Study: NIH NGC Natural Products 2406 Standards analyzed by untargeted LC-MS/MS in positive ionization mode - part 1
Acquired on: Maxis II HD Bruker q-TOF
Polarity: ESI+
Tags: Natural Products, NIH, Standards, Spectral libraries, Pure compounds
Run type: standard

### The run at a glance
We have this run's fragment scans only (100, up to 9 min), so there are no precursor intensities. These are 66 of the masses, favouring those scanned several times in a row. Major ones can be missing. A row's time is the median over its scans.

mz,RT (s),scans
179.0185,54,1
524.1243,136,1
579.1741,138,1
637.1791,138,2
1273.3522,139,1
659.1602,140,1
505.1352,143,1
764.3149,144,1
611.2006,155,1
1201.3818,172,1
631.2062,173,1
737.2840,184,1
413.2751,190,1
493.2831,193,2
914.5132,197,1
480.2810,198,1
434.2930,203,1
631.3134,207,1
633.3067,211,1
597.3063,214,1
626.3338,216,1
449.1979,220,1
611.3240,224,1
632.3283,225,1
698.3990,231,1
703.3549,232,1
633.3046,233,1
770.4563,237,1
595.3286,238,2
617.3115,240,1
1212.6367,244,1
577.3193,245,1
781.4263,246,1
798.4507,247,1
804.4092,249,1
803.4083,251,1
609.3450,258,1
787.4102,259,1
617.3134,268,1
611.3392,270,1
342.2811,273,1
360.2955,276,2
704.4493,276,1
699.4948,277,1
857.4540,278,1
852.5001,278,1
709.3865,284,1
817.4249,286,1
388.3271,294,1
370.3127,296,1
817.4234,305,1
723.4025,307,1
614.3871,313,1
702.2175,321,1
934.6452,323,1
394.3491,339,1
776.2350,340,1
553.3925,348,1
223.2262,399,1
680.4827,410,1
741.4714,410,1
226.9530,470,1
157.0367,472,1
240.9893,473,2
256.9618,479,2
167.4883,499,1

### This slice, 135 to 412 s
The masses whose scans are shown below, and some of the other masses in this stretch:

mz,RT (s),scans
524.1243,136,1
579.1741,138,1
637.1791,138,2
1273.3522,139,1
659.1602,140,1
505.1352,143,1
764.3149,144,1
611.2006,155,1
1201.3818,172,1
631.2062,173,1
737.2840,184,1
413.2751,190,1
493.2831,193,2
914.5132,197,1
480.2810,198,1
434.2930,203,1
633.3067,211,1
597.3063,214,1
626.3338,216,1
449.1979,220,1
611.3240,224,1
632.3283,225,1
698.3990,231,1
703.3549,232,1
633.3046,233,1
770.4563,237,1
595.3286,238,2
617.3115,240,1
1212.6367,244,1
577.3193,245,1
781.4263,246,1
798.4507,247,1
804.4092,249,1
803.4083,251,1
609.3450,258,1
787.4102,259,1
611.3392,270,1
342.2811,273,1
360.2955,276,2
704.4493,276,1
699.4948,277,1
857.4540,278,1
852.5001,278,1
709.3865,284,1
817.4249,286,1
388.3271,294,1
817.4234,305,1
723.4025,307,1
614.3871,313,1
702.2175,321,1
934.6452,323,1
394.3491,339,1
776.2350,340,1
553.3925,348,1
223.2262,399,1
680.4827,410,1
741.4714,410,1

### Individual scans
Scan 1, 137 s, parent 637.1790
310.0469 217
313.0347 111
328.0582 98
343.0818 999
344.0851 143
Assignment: Ion C29H33O16+, likely [M+H]+ of C29H32O16; structure open. (p = 1.00). Class: Isoflavonoids.
Fragment ions: 313.0347 C16H9O7+; 343.0818 C18H15O7+
Chance of each structure for C29H32O16 [M+H]+: 0.12 COc1c(OC2OC(COC3OCC(O)(CO)C3O)C(O)C(O)C2O)cc2occ(-c3ccc4c(c3)OCO4)c(=O)c2c1OC; 0.03 COc1cc2c(=O)c(-c3cc4c(cc3OC)OCO4)coc2cc1OC1OC(COC2OCC(O)(CO)C2O)C(O)C(O)C1O; 0.85 none of these

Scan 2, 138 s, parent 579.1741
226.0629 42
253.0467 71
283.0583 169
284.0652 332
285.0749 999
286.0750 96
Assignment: Ion formula C27H31O14+; adduct and structure open. (p = 0.96).
Fragment ions: 253.0467 C15H9O4+; 283.0583 C16H11O5+; 285.0749 C16H13O5+

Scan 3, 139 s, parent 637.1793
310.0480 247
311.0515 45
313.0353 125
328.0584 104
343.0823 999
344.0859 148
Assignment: Ion C29H33O16+, likely [M+H]+ of C29H32O16; structure open. (p = 1.00). Class: Isoflavonoids.
Fragment ions: 313.0353 C16H9O7+; 343.0823 C18H15O7+
Chance of each structure for C29H32O16 [M+H]+: 0.12 COc1c(OC2OC(COC3OCC(O)(CO)C3O)C(O)C(O)C2O)cc2occ(-c3ccc4c(c3)OCO4)c(=O)c2c1OC; 0.03 COc1cc2c(=O)c(-c3cc4c(cc3OC)OCO4)coc2cc1OC1OC(COC2OCC(O)(CO)C2O)C(O)C(O)C1O; 0.85 none of these

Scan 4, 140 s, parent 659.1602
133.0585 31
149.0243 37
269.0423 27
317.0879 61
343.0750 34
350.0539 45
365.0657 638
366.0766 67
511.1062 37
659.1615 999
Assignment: Appears at about the same time as scan 1, and the two masses fit one molecule, C29H32O16, as [M+H]+ there and [M+Na]+ here. [M+Na]+ of C29H32O16; probably COc1c(OC2OC(COC3OCC(O)(CO)C3O)C(O)C(O)C2O)cc2occ(-c3ccc4c(c3)OCO4)c(=O)c2c1OC or a near isomer. (p = 0.82).
Fragment ions: 149.0243 C8H5O3+; 659.1615 precursor

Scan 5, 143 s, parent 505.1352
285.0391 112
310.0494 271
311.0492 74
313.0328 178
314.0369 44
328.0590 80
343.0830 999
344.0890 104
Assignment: Ion C24H25O12+, likely [M+H]+ of C24H24O12; structure open. (p = 0.95).
Fragment ions: 285.0391 C15H9O6+; 313.0328 C16H9O7+; 343.0830 C18H15O7+

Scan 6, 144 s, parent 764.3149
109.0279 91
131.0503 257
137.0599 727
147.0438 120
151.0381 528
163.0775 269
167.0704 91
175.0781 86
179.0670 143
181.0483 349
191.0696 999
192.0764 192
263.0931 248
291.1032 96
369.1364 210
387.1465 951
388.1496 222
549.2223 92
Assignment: Ion formula C37H50NO16+; adduct and structure open. (p = 0.99). Class: Lignan glycosides.
Fragment ions: 109.0279 C6H5O2+; 131.0503 C9H7O+; 137.0599 C8H9O2+; 147.0438 C9H7O2+; 151.0381 C8H7O3+; 167.0704 C9H11O3+; 181.0483 C9H9O4+; 191.0696 C11H11O3+; 263.0931 C14H15O5+; 291.1032 C19H15O3+; 549.2223 C24H37O14+

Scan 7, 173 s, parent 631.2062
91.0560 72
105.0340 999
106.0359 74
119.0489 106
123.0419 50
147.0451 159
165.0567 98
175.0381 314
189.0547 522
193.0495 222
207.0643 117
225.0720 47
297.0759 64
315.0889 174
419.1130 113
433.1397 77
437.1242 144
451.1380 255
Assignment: Ion formula probably C31H35O14+. (p = 0.59).
Fragment ions: 91.0560 C7H7+; 105.0340 C7H5O+; 119.0489 C8H7O+; 147.0451 C9H7O2+; 175.0381 C10H7O3+; 189.0547 C11H9O3+; 193.0495 C10H9O4+; 207.0643 C11H11O4+; 297.0759 C17H13O5+; 419.1130 C24H19O7+; 433.1397 C29H21O4+; 451.1380 C25H23O8+
Chance of each structure for C31H34O14 [M+H]+: 0.20 COC(=O)C1=COC(OC2OC(CO)C(O)C(O)C2O)C2C(CO)C(OC(=O)c3ccccc3)C(OC(=O)c3ccccc3)C12; 0.80 none of these

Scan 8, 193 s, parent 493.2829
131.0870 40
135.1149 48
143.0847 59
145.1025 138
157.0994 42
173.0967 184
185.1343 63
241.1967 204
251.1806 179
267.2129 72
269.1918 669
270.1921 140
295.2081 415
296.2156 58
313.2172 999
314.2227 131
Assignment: Ion formula C27H41O8+; adduct and structure open. (p = 0.93).
Fragment ions: 131.0870 C10H11+; 143.0847 C11H11+; 145.1025 C11H13+; 157.0994 C12H13+; 173.0967 C12H13O+; 185.1343 C14H17+; 241.1967 C18H25+; 251.1806 C19H23+; 267.2129 C20H27+; 269.1918 C19H25O+; 313.2172 C21H29O2+

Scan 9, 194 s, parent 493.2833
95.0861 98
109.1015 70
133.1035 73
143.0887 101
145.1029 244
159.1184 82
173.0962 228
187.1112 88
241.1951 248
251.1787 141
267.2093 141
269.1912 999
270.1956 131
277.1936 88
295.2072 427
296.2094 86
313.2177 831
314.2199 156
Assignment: Ion formula C27H41O8+; adduct and structure open. (p = 0.93).
Fragment ions: 95.0861 C7H11+; 109.1015 C8H13+; 145.1029 C11H13+; 159.1184 C12H15+; 173.0962 C12H13O+; 187.1112 C13H15O+; 241.1951 C18H25+; 251.1787 C19H23+; 267.2093 C20H27+; 269.1912 C19H25O+; 295.2072 C21H27O+; 313.2177 C21H29O2+

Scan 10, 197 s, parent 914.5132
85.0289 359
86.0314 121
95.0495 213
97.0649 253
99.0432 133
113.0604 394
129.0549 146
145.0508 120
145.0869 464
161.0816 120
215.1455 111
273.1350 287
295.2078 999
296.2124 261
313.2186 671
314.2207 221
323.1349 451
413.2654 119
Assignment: Ion C46H76NO17+, likely [M+NH4]+ of C46H72O17; structure open. (p = 0.76). Class: Steroids and steroid derivatives.
Fragment ions: 85.0289 C4H5O2+; 95.0495 C6H7O+; 97.0649 C6H9O+; 99.0432 C5H7O2+; 113.0604 C6H9O2+; 129.0549 C6H9O3+; 145.0508 C6H9O4+; 145.0869 C7H13O3+; 161.0816 C7H13O4+; 215.1455 C15H19O+; 273.1350 C13H21O6+; 295.2078 C21H27O+; 313.2186 C21H29O2+; 323.1349 C13H23O9+; 413.2654 C26H37O4+
Chance of each structure for C46H72O17 [M+NH4]+: 0.13 CC=C(C)C(=O)OC1CC2C(CC=C3CC(OC4CC(OC)C(OC5OC(C)C(OC6OC(CO)C(O)C(O)C6O)C(OC)C5O)C(C)O4)CCC32C)C2(O)CCC(C(C)=O)C12C (in silico); 0.04 CC=C(C)C(=O)OC1C(C)OC(OC2C(C)OC(OC3CCC4(C)C(=C(C=O)C5C4CCC4(C)C(C(C)OC6OC(CO)C(O)C(O)C6O)CCC54O)C3)CC2OC)C(O)C1OC; 0.83 none of these

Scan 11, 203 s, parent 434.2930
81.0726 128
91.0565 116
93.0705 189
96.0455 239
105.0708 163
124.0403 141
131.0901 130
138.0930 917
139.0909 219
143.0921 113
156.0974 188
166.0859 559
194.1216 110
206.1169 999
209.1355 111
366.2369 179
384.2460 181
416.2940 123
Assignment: Ion formula probably C25H40NO5+. (p = 0.80).
Fragment ions: 93.0705 C7H9+; 96.0455 C5H6NO+; 105.0708 C8H9+; 124.0403 C6H6NO2+; 138.0930 C8H12NO+; 166.0859 C9H12NO2+; 206.1169 C12H16NO2+
Chance of each structure for C25H39NO5 [M+H]+: 0.22 Flavichalasine F, COC1CC(=O)C23C(=O)NC(CC(C)C)C2C(C)C(C)=CC3C=C(C)CCC(O)C1O; 0.06 aspochalasin K, COC1C(O)CCC(C)=CC2C=C(C)C(C)C3C(CC(C)C)NC(=O)C23C(=O)CC1O; 0.72 none of these

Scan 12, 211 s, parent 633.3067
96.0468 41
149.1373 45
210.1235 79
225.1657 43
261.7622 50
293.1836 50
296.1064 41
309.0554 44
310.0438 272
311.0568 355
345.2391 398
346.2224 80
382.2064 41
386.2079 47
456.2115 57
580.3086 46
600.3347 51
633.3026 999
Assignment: Ion C35H46NaO9+, likely [M+Na]+ of C35H46O9; structure open. A better scan would help confirm this. (p = 0.79).
Fragment ions: 225.1657 C17H21+; 311.0568 C17H11O6+; 633.3026 precursor
Chance of each structure for C35H46O9 [M+Na]+: 0.08 Asperphenalenone M, CC(=CCC1(O)C(=O)c2c(O)cc(C)c3c(O)c(C)c(O)c(c23)C1=O)CCC=C(C)CCC(O)C1(C)CCC(C(C)(C)O)O1; 0.06 Asperphenalenone E, CC(=CCCC(C)=CCC1(O)C(=O)c2c(O)cc(C)c3c(O)c(C)c(O)c(c23)C1=O)CCC=C(CO)CCC(O)C(C)(C)O; 0.86 none of these

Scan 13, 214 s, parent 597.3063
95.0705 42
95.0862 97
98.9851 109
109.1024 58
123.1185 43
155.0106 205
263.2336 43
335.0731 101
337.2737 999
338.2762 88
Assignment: Tentatively the lipid LPI 18:2 (C27H49O12P, [M+H]+). (p = 0.64).
Fragment ions: 95.0862 C7H11+; 98.9851 H4O4P+; 109.1024 C8H13+; 123.1185 C9H15+; 155.0106 C3H8O5P+; 335.0731 C9H20O11P+; 337.2737 C21H37O3+

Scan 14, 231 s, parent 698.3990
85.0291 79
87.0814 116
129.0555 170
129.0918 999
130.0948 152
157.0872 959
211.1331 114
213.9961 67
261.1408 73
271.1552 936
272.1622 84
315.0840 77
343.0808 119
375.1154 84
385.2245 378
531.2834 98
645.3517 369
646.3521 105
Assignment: Likely CCC(C)C(OC(C)=O)C(=O)OC(C(=O)OC(C(=O)OC(C(=O)OCC(O)C(O)C(O)C(O)CO)C(C)CC)C(C)CC)C(C)CC (C32H56O15, [M+NH4]+). (p = 0.72).
Fragment ions: 85.0291 C4H5O2+; 87.0814 C5H11O+; 129.0555 C6H9O3+; 129.0918 C7H13O2+ (*C(OC(C)=O)C(C)CC); 157.0872 C8H13O3+ (*C(=O)C(OC(C)=O)C(C)CC); 211.1331 C12H19O3+; 271.1552 C14H23O5+ (*C(=O)C(OC(=O)C(OC(C)=O)C(C)CC)C(C)CC); 343.0808 C18H15O7+; 385.2245 C20H33O7+; 645.3517 C32H53O13+
Chance of each structure for C32H56O15 [M+NH4]+: 0.72 CCC(C)C(OC(C)=O)C(=O)OC(C(=O)OC(C(=O)OC(C(=O)OCC(O)C(O)C(O)C(O)CO)C(C)CC)C(C)CC)C(C)CC; 0.28 none of these

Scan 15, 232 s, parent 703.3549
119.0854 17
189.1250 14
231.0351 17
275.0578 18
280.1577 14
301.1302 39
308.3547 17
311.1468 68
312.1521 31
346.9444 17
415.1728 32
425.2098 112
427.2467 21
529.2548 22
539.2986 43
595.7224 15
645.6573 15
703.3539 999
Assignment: Appears at about the same time as scan 14, and the two masses fit one molecule, C32H56O15, as [M+NH4]+ there and [M+Na]+ here. [M+Na]+ of C32H56O15; probably CCC(C)C(OC(C)=O)C(=O)OC(C(=O)OC(C(=O)OC(C(=O)OCC(O)C(O)C(O)C(O)CO)C(C)CC)C(C)CC)C(C)CC or a near isomer. A better scan would help confirm this. (p = 0.72).
Fragment ions: 119.0854 C9H11+; 189.1250 C11H18NaO+; 301.1302 C14H21O7+; 425.2098 C20H34NaO8+; 529.2548 C22H41O14+; 703.3539 precursor
Chance of each structure for C32H56O15 [M+Na]+: 0.30 CCC(C)C(OC(C)=O)C(=O)OC(C(=O)OC(C(=O)OC(C(=O)OCC(O)C(O)C(O)C(O)CO)C(C)CC)C(C)CC)C(C)CC; 0.70 none of these

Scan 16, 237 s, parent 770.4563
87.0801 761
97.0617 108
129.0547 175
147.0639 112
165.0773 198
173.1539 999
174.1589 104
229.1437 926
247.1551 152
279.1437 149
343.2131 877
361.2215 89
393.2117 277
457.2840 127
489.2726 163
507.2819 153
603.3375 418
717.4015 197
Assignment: [M+NH4]+ of C36H64O16; probably CCC(C)C(O)C(=O)OC(C(=O)OC(C(=O)OC(C(=O)OC(C(=O)OCC(O)C(O)C(O)C(O)CO)C(C)CC)C(C)CC)C(C)CC)C(C)CC or a near isomer. (p = 0.87). Class: Peptidomimetics.
Fragment ions: 87.0801 C5H11O+; 129.0547 C6H9O3+; 147.0639 C6H11O4+; 165.0773 C6H13O5+; 173.1539 C10H21O2+; 229.1437 C12H21O4+; 247.1551 C12H23O5+; 279.1437 C12H23O7+; 343.2131 C18H31O6+; 361.2215 C18H33O7+; 393.2117 C18H33O9+; 457.2840 C24H41O8+; 489.2726 C24H41O10+; 507.2819 C24H43O11+; 717.4015 C36H61O14+
Chance of each structure for C36H64O16 [M+NH4]+: 0.19 CCC(C)C(O)C(=O)OC(C(=O)OC(C(=O)OC(C(=O)OC(C(=O)OCC(O)C(O)C(O)C(O)CO)C(C)CC)C(C)CC)C(C)CC)C(C)CC; 0.08 Hormonemate C, CCC(C)C(O)C(=O)OC(C(=O)OC(C(=O)OC(C(=O)OC(C(=O)OC(C(O)CO)C(O)C(O)CO)C(C)CC)C(C)CC)C(C)CC)C(C)CC; 0.73 none of these

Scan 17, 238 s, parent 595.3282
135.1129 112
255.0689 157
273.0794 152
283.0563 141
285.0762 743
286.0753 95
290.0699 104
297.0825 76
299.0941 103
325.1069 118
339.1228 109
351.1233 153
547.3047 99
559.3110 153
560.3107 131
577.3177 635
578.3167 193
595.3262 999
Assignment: Ion formula probably C35H47O8+. (p = 0.59).
Fragment ions: 285.0762 C16H13O5+; 299.0941 C17H15O5+; 325.1069 C19H17O5+; 339.1228 C20H19O5+; 351.1233 C21H19O5+; 547.3047 C34H43O6+; 559.3110 C35H43O6+; 577.3177 C35H45O7+; 595.3262 precursor
Chance of each structure for C35H46O8 [M+H]+: 0.40 Asperphenalenone I, CC(=CCCC(C)=CCC1(O)C(=O)c2c(O)cc(C)c3c(O)c(C)c(O)c(c23)C1=O)CCC=C(C)CCC(O)C(C)(C)O; 0.60 none of these

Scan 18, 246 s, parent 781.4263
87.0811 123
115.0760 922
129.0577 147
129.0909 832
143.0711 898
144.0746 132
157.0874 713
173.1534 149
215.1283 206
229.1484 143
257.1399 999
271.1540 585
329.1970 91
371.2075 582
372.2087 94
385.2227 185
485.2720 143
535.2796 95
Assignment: Likely CCC(C)C(OC(=O)C(OC(C)=O)C(C)C)C(=O)OC(C(=O)OC(C(=O)OC(C(=O)OCC(O)C(O)C(O)C(O)CO)C(C)CC)C(C)CC)C(C)CC (C37H64O17, [M+H]+). (p = 0.78).
Fragment ions: 87.0811 C5H11O+; 115.0760 C6H11O2+ (*C(OC(C)=O)C(C)C); 129.0909 C7H13O2+; 143.0711 C7H11O3+ (*C(=O)C(OC(C)=O)C(C)C); 157.0874 C8H13O3+; 173.1534 C10H21O2+; 215.1283 C11H19O4+; 257.1399 C13H21O5+ (*C(=O)C(OC(=O)C(OC(C)=O)C(C)C)C(C)CC); 271.1540 C14H23O5+; 329.1970 C17H29O6+; 371.2075 C19H31O7+; 385.2227 C20H33O7+; 485.2720 C25H41O9+; 535.2796 C25H43O12+
Chance of each structure for C37H64O17 [M+H]+: 0.78 CCC(C)C(OC(=O)C(OC(C)=O)C(C)C)C(=O)OC(C(=O)OC(C(=O)OC(C(=O)OCC(O)C(O)C(O)C(O)CO)C(C)CC)C(C)CC)C(C)CC; 0.22 none of these

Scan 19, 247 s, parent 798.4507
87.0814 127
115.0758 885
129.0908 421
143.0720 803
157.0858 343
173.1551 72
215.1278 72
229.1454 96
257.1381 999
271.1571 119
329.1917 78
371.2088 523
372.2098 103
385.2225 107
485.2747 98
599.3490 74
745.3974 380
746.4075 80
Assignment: Comes out with scan 18, and together they fit one molecule, C37H64O17, as [M+H]+ there and [M+NH4]+ here. Likely CCC(C)C(OC(=O)C(OC(C)=O)C(C)C)C(=O)OC(C(=O)OC(C(=O)OC(C(=O)OCC(O)C(O)C(O)C(O)CO)C(C)CC)C(C)CC)C(C)CC (C37H64O17, [M+NH4]+). (p = 0.78). Class: Peptidomimetics.
Fragment ions: 87.0814 C5H11O+; 115.0758 C6H11O2+ (*C(OC(C)=O)C(C)C); 129.0908 C7H13O2+; 143.0720 C7H11O3+ (*C(=O)C(OC(C)=O)C(C)C); 157.0858 C8H13O3+; 173.1551 C10H21O2+; 215.1278 C11H19O4+; 229.1454 C12H21O4+ (*C(OC(=O)C(OC(C)=O)C(C)C)C(C)CC); 257.1381 C13H21O5+ (*C(=O)C(OC(=O)C(OC(C)=O)C(C)C)C(C)CC); 329.1917 C24H25O+; 371.2088 C19H31O7+; 385.2225 C20H33O7+; 485.2747 C25H41O9+; 745.3974 C37H61O15+
Chance of each structure for C37H64O17 [M+NH4]+: 0.78 CCC(C)C(OC(=O)C(OC(C)=O)C(C)C)C(=O)OC(C(=O)OC(C(=O)OC(C(=O)OCC(O)C(O)C(O)C(O)CO)C(C)CC)C(C)CC)C(C)CC; 0.22 none of these

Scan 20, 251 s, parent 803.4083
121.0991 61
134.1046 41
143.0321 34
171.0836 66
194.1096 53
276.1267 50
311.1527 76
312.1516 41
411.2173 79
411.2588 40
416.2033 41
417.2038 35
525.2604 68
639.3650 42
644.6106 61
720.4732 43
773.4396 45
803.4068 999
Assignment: Elutes with scan 18, and together they fit one molecule, C37H64O17, as [M+H]+ there and [M+Na]+ here. So this ion is probably C37H64NaO17+.
Fragment ions: 311.1527 C16H23O6+; 411.2588 C19H39O9+; 525.2604 C23H41O13+; 803.4068 precursor

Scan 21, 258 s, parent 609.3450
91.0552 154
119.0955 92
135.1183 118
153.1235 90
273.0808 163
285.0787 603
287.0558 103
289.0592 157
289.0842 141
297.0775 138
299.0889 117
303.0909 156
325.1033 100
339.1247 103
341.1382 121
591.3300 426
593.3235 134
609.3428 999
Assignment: [M+Na]+ of C34H50O8; best candidate, uncertain: Cc1cc(CCC(=O)OCCOCCOCCOC(=O)CCc2cc(C)c(O)c(C(C)(C)C)c2)cc(C(C)(C)C)c1O. Another ion of the same compound would help confirm this. (p = 0.53).
Fragment ions: 91.0552 C7H7+; 135.1183 C10H15+; 153.1235 C8H18NaO+; 285.0787 C16H13O5+; 297.0775 C17H13O5+; 339.1247 C20H19O5+; 591.3300 C34H48NaO7+; 609.3428 precursor

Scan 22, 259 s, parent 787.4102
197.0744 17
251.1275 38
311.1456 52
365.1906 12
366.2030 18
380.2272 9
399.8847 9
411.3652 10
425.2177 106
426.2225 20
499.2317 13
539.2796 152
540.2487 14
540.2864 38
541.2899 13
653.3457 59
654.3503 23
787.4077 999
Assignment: Likely CCC(C)C(OC(C)=O)C(=O)OC(C(=O)OC(C(=O)OC(C(=O)OC(C(=O)OCC(O)C(O)C(O)CO)C(C)CC)C(C)CC)C(C)CC)C(C)CC (C37H64O16, [M+Na]+). (p = 0.78).
Fragment ions: 411.3652 C29H47O+; 499.2317 C19H40NaO13+; 787.4077 precursor
Chance of each structure for C37H64O16 [M+Na]+: 0.78 CCC(C)C(OC(C)=O)C(=O)OC(C(=O)OC(C(=O)OC(C(=O)OC(C(=O)OCC(O)C(O)C(O)CO)C(C)CC)C(C)CC)C(C)CC)C(C)CC; 0.22 none of these

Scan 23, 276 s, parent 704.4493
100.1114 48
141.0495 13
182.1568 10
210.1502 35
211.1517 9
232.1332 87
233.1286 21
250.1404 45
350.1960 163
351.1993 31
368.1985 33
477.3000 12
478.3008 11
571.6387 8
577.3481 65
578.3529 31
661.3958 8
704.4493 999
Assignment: [M+Na]+ of C36H63N3O9; a weak lead is Enniatin A, CCC(C)C1C(=O)OC(C(C)C)C(=O)N(C)C(C(C)CC)C(=O)OC(C(C)C)C(=O)N(C)C(C(C)CC)C(=O)OC(C(C)C)C(=O)N1C or something close to it. (p = 0.61).
Fragment ions: 100.1114 C6H14N+; 141.0495 C2H9N2O5+; 210.1502 C12H20NO2+; 661.3958 C34H58N2NaO9+; 704.4493 precursor

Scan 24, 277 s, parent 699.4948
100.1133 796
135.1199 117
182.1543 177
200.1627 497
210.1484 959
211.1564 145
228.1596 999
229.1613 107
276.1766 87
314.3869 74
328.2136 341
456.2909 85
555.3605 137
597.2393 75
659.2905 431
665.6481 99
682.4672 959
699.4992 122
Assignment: Comes out with scan 23, and the two masses fit one molecule, C36H63N3O9, as [M+Na]+ there and [M+NH4]+ here. [M+NH4]+ of C36H63N3O9; a weak lead is Enniatin A, CCC(C)C1C(=O)OC(C(C)C)C(=O)N(C)C(C(C)CC)C(=O)OC(C(C)C)C(=O)N(C)C(C(C)CC)C(=O)OC(C(C)C)C(=O)N1C or something close to it. (p = 0.54).
Fragment ions: 100.1133 C6H14N+; 182.1543 C11H20NO+; 210.1484 C12H20NO2+; 211.1564 C10H19N4O+; 228.1596 C12H22NO3+; 276.1766 C20H22N+; 328.2136 C17H30NO5+; 555.3605 C29H51N2O8+; 682.4672 C36H64N3O9+

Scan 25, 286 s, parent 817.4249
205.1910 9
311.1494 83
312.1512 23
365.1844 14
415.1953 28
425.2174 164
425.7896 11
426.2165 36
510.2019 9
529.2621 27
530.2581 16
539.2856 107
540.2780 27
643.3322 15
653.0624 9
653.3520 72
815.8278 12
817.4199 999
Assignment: [M+Na]+ of C38H66O17; probably CCC(C)C(OC(C)=O)C(=O)OC(C(=O)OC(C(=O)OC(C(=O)OC(C(=O)OC(CO)C(O)C(O)C(O)CO)C(C)CC)C(C)CC)C(C)CC)C(C)CC or a near isomer. (p = 0.84)

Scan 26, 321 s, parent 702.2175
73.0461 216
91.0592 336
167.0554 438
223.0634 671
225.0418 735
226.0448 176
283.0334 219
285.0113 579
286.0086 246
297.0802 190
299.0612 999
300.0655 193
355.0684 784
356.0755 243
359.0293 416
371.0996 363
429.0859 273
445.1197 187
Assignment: Reads as siloxane background ion. (p = 0.95)

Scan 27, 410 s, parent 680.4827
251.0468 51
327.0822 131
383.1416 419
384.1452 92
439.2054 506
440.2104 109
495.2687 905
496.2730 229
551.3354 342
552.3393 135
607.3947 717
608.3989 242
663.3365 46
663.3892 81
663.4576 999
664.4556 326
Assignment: Ion formula C42H67NO4P+; adduct and structure open. (p = 0.94).
Fragment ions: 383.1416 C22H24O4P+; 439.2054 C26H32O4P+; 495.2687 C30H40O4P+; 607.3947 C38H56O4P+; 663.4576 C42H64O4P+; 664.4556 C41H63NO4P+

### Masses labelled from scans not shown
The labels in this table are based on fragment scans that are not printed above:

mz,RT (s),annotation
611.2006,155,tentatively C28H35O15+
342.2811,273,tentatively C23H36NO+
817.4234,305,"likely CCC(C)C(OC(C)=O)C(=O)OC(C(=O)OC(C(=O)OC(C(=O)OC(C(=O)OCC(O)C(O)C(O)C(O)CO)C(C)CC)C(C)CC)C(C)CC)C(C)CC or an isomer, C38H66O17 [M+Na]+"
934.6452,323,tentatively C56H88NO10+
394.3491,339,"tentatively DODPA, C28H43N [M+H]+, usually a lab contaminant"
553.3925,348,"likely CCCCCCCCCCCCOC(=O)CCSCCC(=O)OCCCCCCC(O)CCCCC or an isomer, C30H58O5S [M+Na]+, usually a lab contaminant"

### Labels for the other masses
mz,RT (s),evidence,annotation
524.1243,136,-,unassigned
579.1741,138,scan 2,C27H31O14+
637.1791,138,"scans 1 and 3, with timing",probably [M+H]+ of the molecule that gives 659.1602 (C29H32O16)
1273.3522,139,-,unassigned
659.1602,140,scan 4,"likely COc1c(OC2OC(COC3OCC(O)(CO)C3O)C(O)C(O)C2O)cc2occ(-c3ccc4c(c3)OCO4)c(=O)c2c1OC or an isomer, C29H32O16 [M+Na]+"
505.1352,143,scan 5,probably C24H24O12 [M+H]+
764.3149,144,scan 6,C37H50NO16+
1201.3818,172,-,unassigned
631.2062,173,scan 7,tentatively C31H35O14+
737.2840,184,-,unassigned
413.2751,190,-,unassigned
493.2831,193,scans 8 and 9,C27H41O8+
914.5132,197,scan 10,probably C46H72O17 [M+NH4]+
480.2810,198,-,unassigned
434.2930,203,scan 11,tentatively C25H40NO5+
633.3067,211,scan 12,probably C35H46O9 [M+Na]+
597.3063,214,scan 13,"tentatively LPI 18:2, C27H49O12P [M+H]+"
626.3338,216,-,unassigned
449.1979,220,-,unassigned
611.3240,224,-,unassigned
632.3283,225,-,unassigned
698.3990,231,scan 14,"likely CCC(C)C(OC(C)=O)C(=O)OC(C(=O)OC(C(=O)OC(C(=O)OCC(O)C(O)C(O)C(O)CO)C(C)CC)C(C)CC)C(C)CC, C32H56O15 [M+NH4]+"
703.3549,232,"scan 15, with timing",probably [M+Na]+ of the molecule that gives 698.3990 (C32H56O15)
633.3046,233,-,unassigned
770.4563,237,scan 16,"likely CCC(C)C(O)C(=O)OC(C(=O)OC(C(=O)OC(C(=O)OC(C(=O)OCC(O)C(O)C(O)C(O)CO)C(C)CC)C(C)CC)C(C)CC)C(C)CC or an isomer, C36H64O16 [M+NH4]+"
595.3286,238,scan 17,tentatively C35H47O8+
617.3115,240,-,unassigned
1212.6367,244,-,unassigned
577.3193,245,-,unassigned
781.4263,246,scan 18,"likely CCC(C)C(OC(=O)C(OC(C)=O)C(C)C)C(=O)OC(C(=O)OC(C(=O)OC(C(=O)OCC(O)C(O)C(O)C(O)CO)C(C)CC)C(C)CC)C(C)CC, C37H64O17 [M+H]+"
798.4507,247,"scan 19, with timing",probably [M+NH4]+ of the molecule that gives 781.4263 (C37H64O17)
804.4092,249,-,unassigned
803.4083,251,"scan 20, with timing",probably [M+Na]+ of the molecule that gives 781.4263 (C37H64O17)
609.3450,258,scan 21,"tentatively Cc1cc(CCC(=O)OCCOCCOCCOC(=O)CCc2cc(C)c(O)c(C(C)(C)C)c2)cc(C(C)(C)C)c1O, C34H50O8 [M+Na]+, usually a lab contaminant"
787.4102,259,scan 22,"likely CCC(C)C(OC(C)=O)C(=O)OC(C(=O)OC(C(=O)OC(C(=O)OC(C(=O)OCC(O)C(O)C(O)CO)C(C)CC)C(C)CC)C(C)CC)C(C)CC, C37H64O16 [M+Na]+"
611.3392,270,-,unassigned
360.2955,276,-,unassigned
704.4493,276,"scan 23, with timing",probably [M+Na]+ of the molecule that gives 699.4948 (tentatively Enniatin A or an isomer)
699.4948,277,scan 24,"tentatively Enniatin A or an isomer, C36H63N3O9 [M+NH4]+"
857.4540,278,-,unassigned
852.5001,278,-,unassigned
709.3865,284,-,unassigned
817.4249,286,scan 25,"likely CCC(C)C(OC(C)=O)C(=O)OC(C(=O)OC(C(=O)OC(C(=O)OC(C(=O)OC(CO)C(O)C(O)C(O)CO)C(C)CC)C(C)CC)C(C)CC)C(C)CC or an isomer, C38H66O17 [M+Na]+"
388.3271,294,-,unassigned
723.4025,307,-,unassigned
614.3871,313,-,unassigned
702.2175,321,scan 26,probably a siloxane background ion
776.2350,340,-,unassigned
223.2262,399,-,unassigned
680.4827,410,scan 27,C42H67NO4P+
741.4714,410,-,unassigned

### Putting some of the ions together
- At 140 s, 2 masses probably come from one molecule, likely COc1c(OC2OC(COC3OCC(O)(CO)C3O)C(O)C(O)C2O)cc2occ(-c3ccc4c(c3)OCO4)c(=O)c2c1OC or an isomer (C29H32O16): 659.1602 [M+Na]+ and 637.1791 [M+H]+.
- At 231 s, 2 masses probably come from one molecule, likely CCC(C)C(OC(C)=O)C(=O)OC(C(=O)OC(C(=O)OC(C(=O)OCC(O)C(O)C(O)C(O)CO)C(C)CC)C(C)CC)C(C)CC (C32H56O15): 698.3990 [M+NH4]+ and 703.3549 [M+Na]+.
- At 246 s, 3 masses probably come from one molecule, likely CCC(C)C(OC(=O)C(OC(C)=O)C(C)C)C(=O)OC(C(=O)OC(C(=O)OC(C(=O)OCC(O)C(O)C(O)C(O)CO)C(C)CC)C(C)CC)C(C)CC (C37H64O17): 781.4263 [M+H]+, 803.4083 [M+Na]+ and 798.4507 [M+NH4]+.
- At 277 s, 2 masses probably come from one molecule, tentatively Enniatin A or an isomer (C36H63N3O9): 699.4948 [M+NH4]+ and 704.4493 [M+Na]+.